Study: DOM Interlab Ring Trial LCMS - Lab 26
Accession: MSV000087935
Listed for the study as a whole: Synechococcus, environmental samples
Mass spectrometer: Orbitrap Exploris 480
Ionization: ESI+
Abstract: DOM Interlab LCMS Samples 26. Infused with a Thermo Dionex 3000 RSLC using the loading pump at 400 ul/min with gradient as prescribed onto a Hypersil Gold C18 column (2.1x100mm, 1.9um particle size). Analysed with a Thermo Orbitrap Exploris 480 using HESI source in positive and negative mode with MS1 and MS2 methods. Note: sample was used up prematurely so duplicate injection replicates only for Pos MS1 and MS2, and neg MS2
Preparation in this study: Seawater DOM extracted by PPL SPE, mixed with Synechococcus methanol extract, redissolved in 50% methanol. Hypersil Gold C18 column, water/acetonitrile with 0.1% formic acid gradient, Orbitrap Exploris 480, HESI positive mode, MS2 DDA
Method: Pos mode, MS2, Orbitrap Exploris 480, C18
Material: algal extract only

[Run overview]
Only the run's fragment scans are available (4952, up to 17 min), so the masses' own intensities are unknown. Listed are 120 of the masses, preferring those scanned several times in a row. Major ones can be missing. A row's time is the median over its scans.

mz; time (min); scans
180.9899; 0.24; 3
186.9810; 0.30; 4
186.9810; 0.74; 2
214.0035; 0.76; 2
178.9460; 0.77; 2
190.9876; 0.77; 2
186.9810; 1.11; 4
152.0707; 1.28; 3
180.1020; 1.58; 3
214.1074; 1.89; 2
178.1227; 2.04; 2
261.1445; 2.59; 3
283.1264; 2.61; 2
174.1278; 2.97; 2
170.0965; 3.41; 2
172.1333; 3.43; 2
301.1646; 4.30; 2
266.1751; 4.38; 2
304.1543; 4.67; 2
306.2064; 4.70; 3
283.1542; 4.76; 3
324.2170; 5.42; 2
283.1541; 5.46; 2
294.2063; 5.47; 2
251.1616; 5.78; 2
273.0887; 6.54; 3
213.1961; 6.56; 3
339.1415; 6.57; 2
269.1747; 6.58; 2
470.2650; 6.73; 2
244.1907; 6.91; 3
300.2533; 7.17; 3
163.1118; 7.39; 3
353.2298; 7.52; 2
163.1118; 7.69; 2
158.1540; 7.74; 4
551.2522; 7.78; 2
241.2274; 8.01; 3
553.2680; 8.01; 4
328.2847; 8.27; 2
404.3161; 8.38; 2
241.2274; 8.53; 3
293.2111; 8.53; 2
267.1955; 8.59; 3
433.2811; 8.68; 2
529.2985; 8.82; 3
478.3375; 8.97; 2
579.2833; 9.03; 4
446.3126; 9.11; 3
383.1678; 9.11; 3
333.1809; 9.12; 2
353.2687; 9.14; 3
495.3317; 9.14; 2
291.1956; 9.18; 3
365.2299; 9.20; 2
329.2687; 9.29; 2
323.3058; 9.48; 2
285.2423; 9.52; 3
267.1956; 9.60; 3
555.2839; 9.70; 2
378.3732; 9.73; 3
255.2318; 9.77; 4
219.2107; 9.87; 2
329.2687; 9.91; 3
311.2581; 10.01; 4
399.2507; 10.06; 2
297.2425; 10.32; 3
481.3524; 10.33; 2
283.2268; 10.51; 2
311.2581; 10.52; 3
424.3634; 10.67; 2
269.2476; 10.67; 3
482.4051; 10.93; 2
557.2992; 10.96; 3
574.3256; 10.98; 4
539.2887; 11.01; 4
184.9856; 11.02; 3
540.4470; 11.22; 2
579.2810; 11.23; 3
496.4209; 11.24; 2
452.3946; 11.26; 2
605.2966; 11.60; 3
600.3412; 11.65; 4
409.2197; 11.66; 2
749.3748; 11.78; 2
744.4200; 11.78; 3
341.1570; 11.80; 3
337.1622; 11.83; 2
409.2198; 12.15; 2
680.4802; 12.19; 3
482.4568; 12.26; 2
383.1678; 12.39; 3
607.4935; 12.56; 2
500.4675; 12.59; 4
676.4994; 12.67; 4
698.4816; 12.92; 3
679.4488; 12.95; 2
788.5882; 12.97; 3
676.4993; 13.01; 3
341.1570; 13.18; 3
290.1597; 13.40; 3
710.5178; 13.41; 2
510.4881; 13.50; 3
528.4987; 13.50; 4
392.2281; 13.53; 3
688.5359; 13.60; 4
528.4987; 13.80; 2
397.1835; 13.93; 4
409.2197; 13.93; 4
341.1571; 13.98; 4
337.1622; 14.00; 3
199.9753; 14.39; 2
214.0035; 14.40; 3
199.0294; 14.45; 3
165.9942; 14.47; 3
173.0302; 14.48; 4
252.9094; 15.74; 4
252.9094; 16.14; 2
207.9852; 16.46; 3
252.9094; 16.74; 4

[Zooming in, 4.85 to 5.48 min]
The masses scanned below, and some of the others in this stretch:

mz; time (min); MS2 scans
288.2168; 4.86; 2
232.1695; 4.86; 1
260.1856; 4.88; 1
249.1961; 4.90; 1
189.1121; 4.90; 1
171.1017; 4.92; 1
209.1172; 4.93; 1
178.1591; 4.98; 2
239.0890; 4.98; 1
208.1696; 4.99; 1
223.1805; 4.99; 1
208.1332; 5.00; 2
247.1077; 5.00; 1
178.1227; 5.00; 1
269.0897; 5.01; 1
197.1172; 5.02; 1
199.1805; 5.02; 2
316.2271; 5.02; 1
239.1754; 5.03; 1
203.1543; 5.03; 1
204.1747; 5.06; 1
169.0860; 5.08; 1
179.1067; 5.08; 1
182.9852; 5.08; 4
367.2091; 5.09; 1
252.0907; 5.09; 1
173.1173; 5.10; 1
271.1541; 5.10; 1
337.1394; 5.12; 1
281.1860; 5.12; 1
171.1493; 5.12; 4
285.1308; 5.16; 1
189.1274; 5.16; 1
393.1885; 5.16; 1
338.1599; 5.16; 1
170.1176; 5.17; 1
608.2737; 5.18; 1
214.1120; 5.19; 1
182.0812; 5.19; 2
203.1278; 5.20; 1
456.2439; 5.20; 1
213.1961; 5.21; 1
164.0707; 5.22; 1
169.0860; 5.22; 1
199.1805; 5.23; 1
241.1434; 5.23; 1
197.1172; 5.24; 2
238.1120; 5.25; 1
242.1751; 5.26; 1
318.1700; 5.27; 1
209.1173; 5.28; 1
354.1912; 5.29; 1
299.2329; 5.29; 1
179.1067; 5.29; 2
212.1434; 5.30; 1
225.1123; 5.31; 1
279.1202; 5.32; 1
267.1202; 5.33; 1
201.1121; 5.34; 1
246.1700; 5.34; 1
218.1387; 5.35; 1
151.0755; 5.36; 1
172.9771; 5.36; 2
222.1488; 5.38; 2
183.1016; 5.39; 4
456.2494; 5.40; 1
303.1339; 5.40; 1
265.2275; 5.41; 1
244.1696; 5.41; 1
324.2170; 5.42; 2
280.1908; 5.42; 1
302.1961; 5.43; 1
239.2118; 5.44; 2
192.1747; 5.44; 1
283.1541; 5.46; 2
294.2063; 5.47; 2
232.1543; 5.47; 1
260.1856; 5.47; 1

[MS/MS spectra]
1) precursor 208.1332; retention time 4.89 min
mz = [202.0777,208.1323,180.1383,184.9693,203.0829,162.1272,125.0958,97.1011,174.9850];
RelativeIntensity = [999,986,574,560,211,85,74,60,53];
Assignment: Composition C12H18NO2+; not identified further. Another ion of the same compound would help confirm this.

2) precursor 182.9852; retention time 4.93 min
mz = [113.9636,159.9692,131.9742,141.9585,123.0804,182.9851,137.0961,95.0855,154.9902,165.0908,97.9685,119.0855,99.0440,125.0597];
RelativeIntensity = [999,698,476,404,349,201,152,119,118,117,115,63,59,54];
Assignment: Mass differences fit CO to 154.9902. No confident formula. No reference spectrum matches.

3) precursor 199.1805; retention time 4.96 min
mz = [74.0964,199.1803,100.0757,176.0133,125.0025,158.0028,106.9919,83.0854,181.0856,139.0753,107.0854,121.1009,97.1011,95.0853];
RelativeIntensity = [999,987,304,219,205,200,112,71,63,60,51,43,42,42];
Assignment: C11H23N2O+; most likely C11H22N2O as [M+H]+. No structure assigned. Confidence 0.96. Likely class: Organic carbonic acids and derivatives.
Annotated peaks: 199.1803 = C11H23N2O+ precursor; 121.1009 = C9H13+; 107.0854 = C8H11+; 100.0757 = C5H10NO+; 97.1011 = C7H13+; 95.0853 = C7H11+; 83.0854 = C6H11+; 74.0964 = C4H12N+
Chance of each structure for C11H22N2O [M+H]+: 3-cyclohexyl-1,1-diethylurea, CCN(CC)C(=O)NC1CCCCC1 46%; not listed 54%

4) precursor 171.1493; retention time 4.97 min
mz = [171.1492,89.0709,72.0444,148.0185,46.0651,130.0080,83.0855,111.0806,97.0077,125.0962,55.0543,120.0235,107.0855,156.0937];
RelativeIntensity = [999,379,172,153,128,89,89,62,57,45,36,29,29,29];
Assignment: C9H19N2O+; most likely C9H18N2O as [M+H]+. No structure assigned. Confidence 0.97.
Annotated peaks: 171.1492 = C9H19N2O+ precursor; 125.0962 = C8H13O+; 111.0806 = C7H11O+; 107.0855 = C8H11+; 89.0709 = C3H9N2O+; 83.0855 = C6H11+; 72.0444 = C3H6NO+; 55.0543 = C4H7+; 46.0651 = C2H8N+
Chance of each structure for C9H18N2O [M+H]+: 3-Cyclohexyl-1,1-dimethylurea, CN(C)C(=O)NC1CCCCC1 44%; not listed 56%

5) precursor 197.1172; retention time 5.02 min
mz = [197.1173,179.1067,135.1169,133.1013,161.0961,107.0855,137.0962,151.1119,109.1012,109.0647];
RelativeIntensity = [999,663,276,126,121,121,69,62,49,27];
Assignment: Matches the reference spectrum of Loliolide. Formula C11H16O3, ion [M+H]+, structure CC1(C)CC(O)CC2(C)OC(=O)C=C12.
Annotated peaks: 197.1173 = C11H17O3+ precursor; 179.1067 = C11H15O2+; 161.0961 = C11H13O+; 151.1119 = C10H15O+; 137.0962 = C9H13O+; 135.1169 = C10H15+; 133.1013 = C10H13+; 109.1012 = C8H13+; 109.0647 = C7H9O+; 107.0855 = C8H11+

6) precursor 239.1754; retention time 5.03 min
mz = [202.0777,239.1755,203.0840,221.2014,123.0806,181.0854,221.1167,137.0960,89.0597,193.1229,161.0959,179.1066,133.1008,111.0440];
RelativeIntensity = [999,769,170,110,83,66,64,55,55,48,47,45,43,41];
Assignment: Small ions: 137.0960 C9H13O+, 123.0806 C8H11O+, 89.0597 C4H9O2+. No confident formula. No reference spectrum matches.

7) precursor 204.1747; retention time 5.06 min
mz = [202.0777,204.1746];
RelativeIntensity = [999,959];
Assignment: Best ion formula, uncertain: C14H22N+.

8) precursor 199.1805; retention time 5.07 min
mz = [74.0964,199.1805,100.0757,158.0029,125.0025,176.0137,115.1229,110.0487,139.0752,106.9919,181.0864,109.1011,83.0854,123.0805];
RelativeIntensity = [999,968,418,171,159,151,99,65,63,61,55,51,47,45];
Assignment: C11H23N2O+; most likely C11H22N2O as [M+H]+. No structure assigned. Confidence 0.96. Likely class: Organic carbonic acids and derivatives.
Annotated peaks: 199.1805 = C11H23N2O+ precursor; 115.1229 = C6H15N2+; 109.1011 = C8H13+; 100.0757 = C5H10NO+; 83.0854 = C6H11+; 74.0964 = C4H12N+
Chance of each structure for C11H22N2O [M+H]+: 3-cyclohexyl-1,1-diethylurea, CCN(CC)C(=O)NC1CCCCC1 47%; not listed 53%

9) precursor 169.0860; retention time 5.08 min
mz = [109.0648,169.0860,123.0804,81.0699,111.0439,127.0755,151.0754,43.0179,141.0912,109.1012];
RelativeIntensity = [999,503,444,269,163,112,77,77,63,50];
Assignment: Level 3: related to the [M+H-H2O]+ ion of Vanylglycol, COc1cc(C(O)CO)ccc1O, with +H2 (+2.0157 Da). Ion formula C9H13O3+. Treat the relationship as a lead only.
Annotated peaks: 169.0860 = C9H13O3+ precursor; 151.0754 = C9H11O2+; 127.0755 = C7H11O2+; 123.0804 = C8H11O+; 111.0439 = C6H7O2+; 109.0648 = C7H9O+; 81.0699 = C6H9+

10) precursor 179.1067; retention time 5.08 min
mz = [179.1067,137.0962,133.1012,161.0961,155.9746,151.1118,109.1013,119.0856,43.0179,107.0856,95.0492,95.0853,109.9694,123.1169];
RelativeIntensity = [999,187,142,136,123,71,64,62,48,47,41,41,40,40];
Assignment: Composition C11H15O2+; not identified further. Confidence 1.00.
Annotated peaks: 179.1067 = C11H15O2+ precursor; 161.0961 = C11H13O+; 151.1118 = C10H15O+; 137.0962 = C9H13O+; 133.1012 = C10H13+; 123.1169 = C9H15+; 119.0856 = C9H11+; 109.1013 = C8H13+; 107.0856 = C8H11+; 95.0853 = C7H11+; 95.0492 = C6H7O+; 43.0179 = C2H3O+

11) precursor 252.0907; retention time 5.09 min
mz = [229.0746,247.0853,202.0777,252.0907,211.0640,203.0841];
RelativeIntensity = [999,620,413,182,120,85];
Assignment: Likely metal adduct ion. Confidence 0.65.

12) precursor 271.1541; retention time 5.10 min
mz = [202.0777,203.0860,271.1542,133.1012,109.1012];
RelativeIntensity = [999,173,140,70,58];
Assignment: Small ions: 133.1012 C10H13+, 109.1012 C8H13+. No confident formula. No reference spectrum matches.

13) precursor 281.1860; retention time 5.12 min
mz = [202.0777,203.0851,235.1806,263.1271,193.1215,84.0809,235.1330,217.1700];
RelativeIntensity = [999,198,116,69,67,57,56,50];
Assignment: Best ion formula, uncertain: C15H25N2O3+. Another ion of the same compound would help confirm this.

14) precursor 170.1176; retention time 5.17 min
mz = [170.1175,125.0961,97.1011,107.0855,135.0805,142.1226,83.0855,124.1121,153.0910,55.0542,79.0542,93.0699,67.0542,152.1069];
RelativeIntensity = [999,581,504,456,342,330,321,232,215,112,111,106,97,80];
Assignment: Composition C9H16NO2+; not identified further. May be an in-source fragment. Confidence 1.00.
Annotated peaks: 170.1175 = C9H16NO2+ precursor; 153.0910 = C9H13O2+; 152.1069 = C9H14NO+; 142.1226 = C8H16NO+; 135.0805 = C9H11O+; 125.0961 = C8H13O+; 124.1121 = C8H14N+; 107.0855 = C8H11+; 97.1011 = C7H13+; 93.0699 = C7H9+; 83.0855 = C6H11+; 79.0542 = C6H7+; 67.0542 = C5H7+; 55.0542 = C4H7+

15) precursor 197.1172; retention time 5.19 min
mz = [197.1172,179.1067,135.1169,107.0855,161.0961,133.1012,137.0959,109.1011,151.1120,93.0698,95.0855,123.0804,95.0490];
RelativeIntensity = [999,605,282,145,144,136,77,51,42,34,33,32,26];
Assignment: Neutral formula C11H16O3 ([M+H]+); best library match Loliolide, SMILES CC1(C)CC(O)CC2(C)OC(=O)C=C12.
Annotated peaks: 197.1172 = C11H17O3+ precursor; 179.1067 = C11H15O2+; 161.0961 = C11H13O+; 151.1120 = C10H15O+; 137.0959 = C9H13O+; 135.1169 = C10H15+; 133.1012 = C10H13+; 123.0804 = C8H11O+; 109.1011 = C8H13+; 107.0855 = C8H11+; 95.0855 = C7H11+; 95.0490 = C6H7O+; 93.0698 = C7H9+

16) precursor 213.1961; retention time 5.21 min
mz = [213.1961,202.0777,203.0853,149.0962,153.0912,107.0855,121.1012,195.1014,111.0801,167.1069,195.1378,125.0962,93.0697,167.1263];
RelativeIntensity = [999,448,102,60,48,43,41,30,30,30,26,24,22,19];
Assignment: Small ions: 125.0962 C8H13O+, 111.0801 C7H11O+. No confident formula. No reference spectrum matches.

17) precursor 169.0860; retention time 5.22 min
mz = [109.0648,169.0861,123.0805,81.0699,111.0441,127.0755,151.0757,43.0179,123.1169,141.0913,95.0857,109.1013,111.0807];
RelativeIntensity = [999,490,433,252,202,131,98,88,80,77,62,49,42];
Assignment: Composition C9H13O3+; not identified further. Confidence 1.00.
Annotated peaks: 169.0861 = C9H13O3+ precursor; 151.0757 = C9H11O2+; 141.0913 = C8H13O2+; 127.0755 = C7H11O2+; 123.0805 = C8H11O+; 111.0807 = C7H11O+; 111.0441 = C6H7O2+; 109.0648 = C7H9O+; 95.0857 = C7H11+; 81.0699 = C6H9+; 43.0179 = C2H3O+

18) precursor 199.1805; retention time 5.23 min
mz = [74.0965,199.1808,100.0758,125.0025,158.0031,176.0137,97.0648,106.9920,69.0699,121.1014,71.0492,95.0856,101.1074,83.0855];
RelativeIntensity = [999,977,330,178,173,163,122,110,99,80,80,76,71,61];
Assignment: C11H23N2O+; most likely C11H22N2O as [M+H]+. No structure assigned. Confidence 0.95.
Annotated peaks: 199.1808 = C11H23N2O+ precursor; 121.1014 = C9H13+; 101.1074 = C5H13N2+; 100.0758 = C5H10NO+; 97.0648 = C6H9O+; 95.0856 = C7H11+; 83.0855 = C6H11+; 74.0965 = C4H12N+; 71.0492 = C4H7O+; 69.0699 = C5H9+
Chance of each structure for C11H22N2O [M+H]+: 3-cyclohexyl-1,1-diethylurea, CCN(CC)C(=O)NC1CCCCC1 46%; not listed 54%

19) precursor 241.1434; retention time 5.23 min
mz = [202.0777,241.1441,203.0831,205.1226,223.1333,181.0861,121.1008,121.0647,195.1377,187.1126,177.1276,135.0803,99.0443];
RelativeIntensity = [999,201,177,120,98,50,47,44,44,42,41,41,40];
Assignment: Composition C13H21O4+; not identified further. Some main peaks are unassigned, so the spectrum may be mixed.

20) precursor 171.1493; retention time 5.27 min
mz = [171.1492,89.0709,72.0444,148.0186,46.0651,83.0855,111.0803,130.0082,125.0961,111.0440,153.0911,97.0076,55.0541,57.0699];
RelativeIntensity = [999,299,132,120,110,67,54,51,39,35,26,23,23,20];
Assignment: C9H19N2O+; most likely C9H18N2O as [M+H]+. No structure assigned. Confidence 0.97.
Annotated peaks: 171.1492 = C9H19N2O+ precursor; 125.0961 = C8H13O+; 111.0803 = C7H11O+; 89.0709 = C3H9N2O+; 83.0855 = C6H11+; 72.0444 = C3H6NO+; 57.0699 = C4H9+; 55.0541 = C4H7+; 46.0651 = C2H8N+
Chance of each structure for C9H18N2O [M+H]+: 3-Cyclohexyl-1,1-dimethylurea, CN(C)C(=O)NC1CCCCC1 44%; not listed 56%

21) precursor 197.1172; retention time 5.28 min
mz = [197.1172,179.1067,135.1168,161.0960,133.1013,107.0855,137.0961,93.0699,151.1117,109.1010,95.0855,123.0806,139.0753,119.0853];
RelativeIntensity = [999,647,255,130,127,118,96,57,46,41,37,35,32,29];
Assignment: [M+H]+, C11H16O3, CC1(C)CC(O)CC2(C)OC(=O)C=C12, Loliolide [level 2].
Annotated peaks: 197.1172 = C11H17O3+ precursor; 179.1067 = C11H15O2+; 161.0960 = C11H13O+; 151.1117 = C10H15O+; 137.0961 = C9H13O+; 135.1168 = C10H15+; 133.1013 = C10H13+; 123.0806 = C8H11O+; 119.0853 = C9H11+; 109.1010 = C8H13+; 107.0855 = C8H11+; 95.0855 = C7H11+; 93.0699 = C7H9+

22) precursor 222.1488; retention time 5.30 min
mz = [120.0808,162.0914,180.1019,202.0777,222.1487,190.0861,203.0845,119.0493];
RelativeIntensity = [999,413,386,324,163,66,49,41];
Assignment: Composition C13H20NO2+; not identified further. Confidence 1.00.
Annotated peaks: 222.1487 = C13H20NO2+ precursor; 180.1019 = C10H14NO2+; 162.0914 = C10H12NO+; 120.0808 = C8H10N+; 119.0493 = C8H7O+

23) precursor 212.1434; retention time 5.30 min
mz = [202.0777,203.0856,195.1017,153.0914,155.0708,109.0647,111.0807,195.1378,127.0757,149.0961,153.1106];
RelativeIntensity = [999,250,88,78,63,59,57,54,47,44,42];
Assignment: No confident formula. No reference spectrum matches.

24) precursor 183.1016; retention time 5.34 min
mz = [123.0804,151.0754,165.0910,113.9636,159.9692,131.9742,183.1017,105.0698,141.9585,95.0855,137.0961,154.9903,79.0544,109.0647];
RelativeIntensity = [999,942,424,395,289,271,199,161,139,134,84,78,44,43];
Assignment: Composition C10H15O3+; not identified further. Confidence 0.98.
Annotated peaks: 183.1017 = C10H15O3+ precursor; 165.0910 = C10H13O2+; 151.0754 = C9H11O2+; 137.0961 = C9H13O+; 123.0804 = C8H11O+; 109.0647 = C7H9O+; 105.0698 = C8H9+; 95.0855 = C7H11+; 79.0544 = C6H7+

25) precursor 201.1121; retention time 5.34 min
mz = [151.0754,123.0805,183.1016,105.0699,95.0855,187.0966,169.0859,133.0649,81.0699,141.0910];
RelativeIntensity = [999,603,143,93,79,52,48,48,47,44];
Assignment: Composition C10H17O4+; not identified further. Confidence 1.00.
Annotated peaks: 187.0966 = C9H15O4+; 183.1016 = C10H15O3+; 169.0859 = C9H13O3+; 151.0754 = C9H11O2+; 141.0910 = C8H13O2+; 133.0649 = C9H9O+; 123.0805 = C8H11O+; 105.0699 = C8H9+; 95.0855 = C7H11+; 81.0699 = C6H9+

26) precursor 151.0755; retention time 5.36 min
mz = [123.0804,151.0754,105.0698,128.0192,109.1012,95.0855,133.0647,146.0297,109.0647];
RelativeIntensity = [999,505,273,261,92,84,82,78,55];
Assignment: Composition C9H11O2+; not identified further. Confidence 0.96.
Annotated peaks: 151.0754 = C9H11O2+ precursor; 133.0647 = C9H9O+; 123.0804 = C8H11O+; 109.0647 = C7H9O+; 105.0698 = C8H9+; 95.0855 = C7H11+

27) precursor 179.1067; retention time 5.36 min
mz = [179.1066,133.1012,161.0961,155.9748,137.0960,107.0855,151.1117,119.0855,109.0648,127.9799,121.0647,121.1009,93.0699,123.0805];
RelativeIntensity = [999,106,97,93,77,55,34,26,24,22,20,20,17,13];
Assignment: Composition C11H15O2+; not identified further. Confidence 1.00.
Annotated peaks: 179.1066 = C11H15O2+ precursor; 161.0961 = C11H13O+; 151.1117 = C10H15O+; 137.0960 = C9H13O+; 133.1012 = C10H13+; 123.0805 = C8H11O+; 121.1009 = C9H13+; 121.0647 = C8H9O+; 119.0855 = C9H11+; 109.0648 = C7H9O+; 107.0855 = C8H11+; 93.0699 = C7H9+

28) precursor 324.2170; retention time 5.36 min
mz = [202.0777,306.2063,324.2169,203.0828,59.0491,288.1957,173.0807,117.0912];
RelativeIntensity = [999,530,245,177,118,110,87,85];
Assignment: Mass differences fit H2O to 306.2063, 2 H2O to 288.1957. Small ions: 173.0807 C8H13O4+, 117.0912 C6H13O2+, 59.0491 C3H7O+. No confident formula. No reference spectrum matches.

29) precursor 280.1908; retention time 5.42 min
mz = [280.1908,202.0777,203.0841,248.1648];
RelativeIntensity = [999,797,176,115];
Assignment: Composition C16H26NO3+; not identified further. Another ion of the same compound would help confirm this.

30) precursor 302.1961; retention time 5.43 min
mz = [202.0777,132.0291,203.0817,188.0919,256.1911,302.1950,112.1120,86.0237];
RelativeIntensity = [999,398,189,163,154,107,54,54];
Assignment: Best ion formula, uncertain: C15H28NO5+. The call may need more than this one scan. Some main peaks are unassigned, so the spectrum may be mixed.

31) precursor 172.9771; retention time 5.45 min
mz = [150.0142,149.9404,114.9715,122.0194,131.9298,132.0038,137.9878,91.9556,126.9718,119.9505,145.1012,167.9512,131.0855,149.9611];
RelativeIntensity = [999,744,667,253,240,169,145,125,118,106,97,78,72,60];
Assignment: Likely inorganic or metal-containing ion. Confidence 0.80.

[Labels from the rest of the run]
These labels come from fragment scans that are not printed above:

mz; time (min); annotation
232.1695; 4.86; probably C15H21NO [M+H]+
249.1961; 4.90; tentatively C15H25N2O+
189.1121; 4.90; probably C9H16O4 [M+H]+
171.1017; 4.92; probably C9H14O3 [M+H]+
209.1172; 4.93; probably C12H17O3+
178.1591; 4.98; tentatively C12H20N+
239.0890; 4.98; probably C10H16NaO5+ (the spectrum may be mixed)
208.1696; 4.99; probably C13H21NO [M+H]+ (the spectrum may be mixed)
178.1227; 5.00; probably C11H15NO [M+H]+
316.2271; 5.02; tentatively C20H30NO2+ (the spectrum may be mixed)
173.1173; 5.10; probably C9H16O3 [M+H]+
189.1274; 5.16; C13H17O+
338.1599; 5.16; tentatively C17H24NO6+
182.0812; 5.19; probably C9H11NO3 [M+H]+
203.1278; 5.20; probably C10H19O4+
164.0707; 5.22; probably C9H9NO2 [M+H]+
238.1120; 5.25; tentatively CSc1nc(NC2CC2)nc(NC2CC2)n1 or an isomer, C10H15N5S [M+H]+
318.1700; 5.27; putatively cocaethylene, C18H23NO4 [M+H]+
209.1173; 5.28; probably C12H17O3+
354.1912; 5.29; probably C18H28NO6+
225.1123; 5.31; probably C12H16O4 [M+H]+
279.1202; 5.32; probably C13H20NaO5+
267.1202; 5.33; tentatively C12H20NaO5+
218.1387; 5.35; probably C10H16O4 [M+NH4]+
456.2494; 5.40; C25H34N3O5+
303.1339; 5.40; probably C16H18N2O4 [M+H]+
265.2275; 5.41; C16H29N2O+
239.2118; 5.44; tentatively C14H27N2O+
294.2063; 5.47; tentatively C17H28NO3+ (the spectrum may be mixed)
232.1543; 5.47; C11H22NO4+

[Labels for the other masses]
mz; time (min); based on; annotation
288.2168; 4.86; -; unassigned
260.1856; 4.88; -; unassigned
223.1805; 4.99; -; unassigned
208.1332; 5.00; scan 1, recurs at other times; probably C12H18NO2+ (perhaps background, or a peak's tail)
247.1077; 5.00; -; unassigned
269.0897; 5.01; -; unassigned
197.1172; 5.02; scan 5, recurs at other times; putatively Loliolide, C11H16O3 [M+H]+ (perhaps background, or a peak's tail)
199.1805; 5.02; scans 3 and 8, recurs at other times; probably C11H22N2O [M+H]+ (perhaps background, or a peak's tail)
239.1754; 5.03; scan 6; unassigned
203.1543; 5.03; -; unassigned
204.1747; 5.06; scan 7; tentatively C14H22N+
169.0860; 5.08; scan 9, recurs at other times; C9H13O3+ (perhaps background, or a peak's tail)
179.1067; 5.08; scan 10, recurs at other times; C11H15O2+ (perhaps background, or a peak's tail)
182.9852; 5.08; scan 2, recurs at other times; unassigned (perhaps background, or a peak's tail)
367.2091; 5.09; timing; probably [2M+Na]+ of the molecule that gives 173.1173 (C9H16O3)
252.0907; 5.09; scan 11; probably a metal adduct ion
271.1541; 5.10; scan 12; unassigned
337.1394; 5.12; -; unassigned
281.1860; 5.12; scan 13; tentatively C15H25N2O3+
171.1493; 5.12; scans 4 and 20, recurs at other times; probably C9H18N2O [M+H]+ (perhaps background, or a peak's tail)
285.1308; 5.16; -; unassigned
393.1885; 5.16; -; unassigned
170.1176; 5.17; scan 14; C9H16NO2+
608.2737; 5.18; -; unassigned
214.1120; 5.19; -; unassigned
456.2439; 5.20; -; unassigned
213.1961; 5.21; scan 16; unassigned
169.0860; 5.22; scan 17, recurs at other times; C9H13O3+ (perhaps background, or a peak's tail)
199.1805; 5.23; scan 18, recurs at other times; probably C11H22N2O [M+H]+ (perhaps background, or a peak's tail)
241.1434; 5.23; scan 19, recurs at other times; probably C13H21O4+ (the spectrum may be mixed) (perhaps background, or a peak's tail)
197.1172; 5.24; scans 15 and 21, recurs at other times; putatively Loliolide, C11H16O3 [M+H]+ (perhaps background, or a peak's tail)
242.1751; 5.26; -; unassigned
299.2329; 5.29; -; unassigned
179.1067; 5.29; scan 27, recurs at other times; C11H15O2+ (perhaps background, or a peak's tail)
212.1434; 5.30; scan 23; unassigned
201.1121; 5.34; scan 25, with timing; probably [M+H]+ of the molecule that gives 218.1387 (C10H16O4)
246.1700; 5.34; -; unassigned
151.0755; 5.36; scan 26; C9H11O2+
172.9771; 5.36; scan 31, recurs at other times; probably an inorganic or metal-containing ion (perhaps background, or a peak's tail)
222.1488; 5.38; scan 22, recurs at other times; C13H20NO2+ (perhaps background, or a peak's tail)
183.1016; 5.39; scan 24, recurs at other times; C10H15O3+ (perhaps background, or a peak's tail)
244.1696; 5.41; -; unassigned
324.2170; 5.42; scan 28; unassigned
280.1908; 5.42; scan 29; probably C16H26NO3+
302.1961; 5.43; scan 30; tentatively C15H28NO5+ (the spectrum may be mixed)
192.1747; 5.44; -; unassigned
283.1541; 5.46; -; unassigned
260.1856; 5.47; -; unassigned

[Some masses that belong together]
- At 5.10 min, 2 masses probably come from one molecule, C9H16O3: 173.1173 [M+H]+ and 367.2091 [2M+Na]+.
- At 5.35 min, 2 masses probably come from one molecule, C10H16O4: 218.1387 [M+NH4]+ and 201.1121 [M+H]+.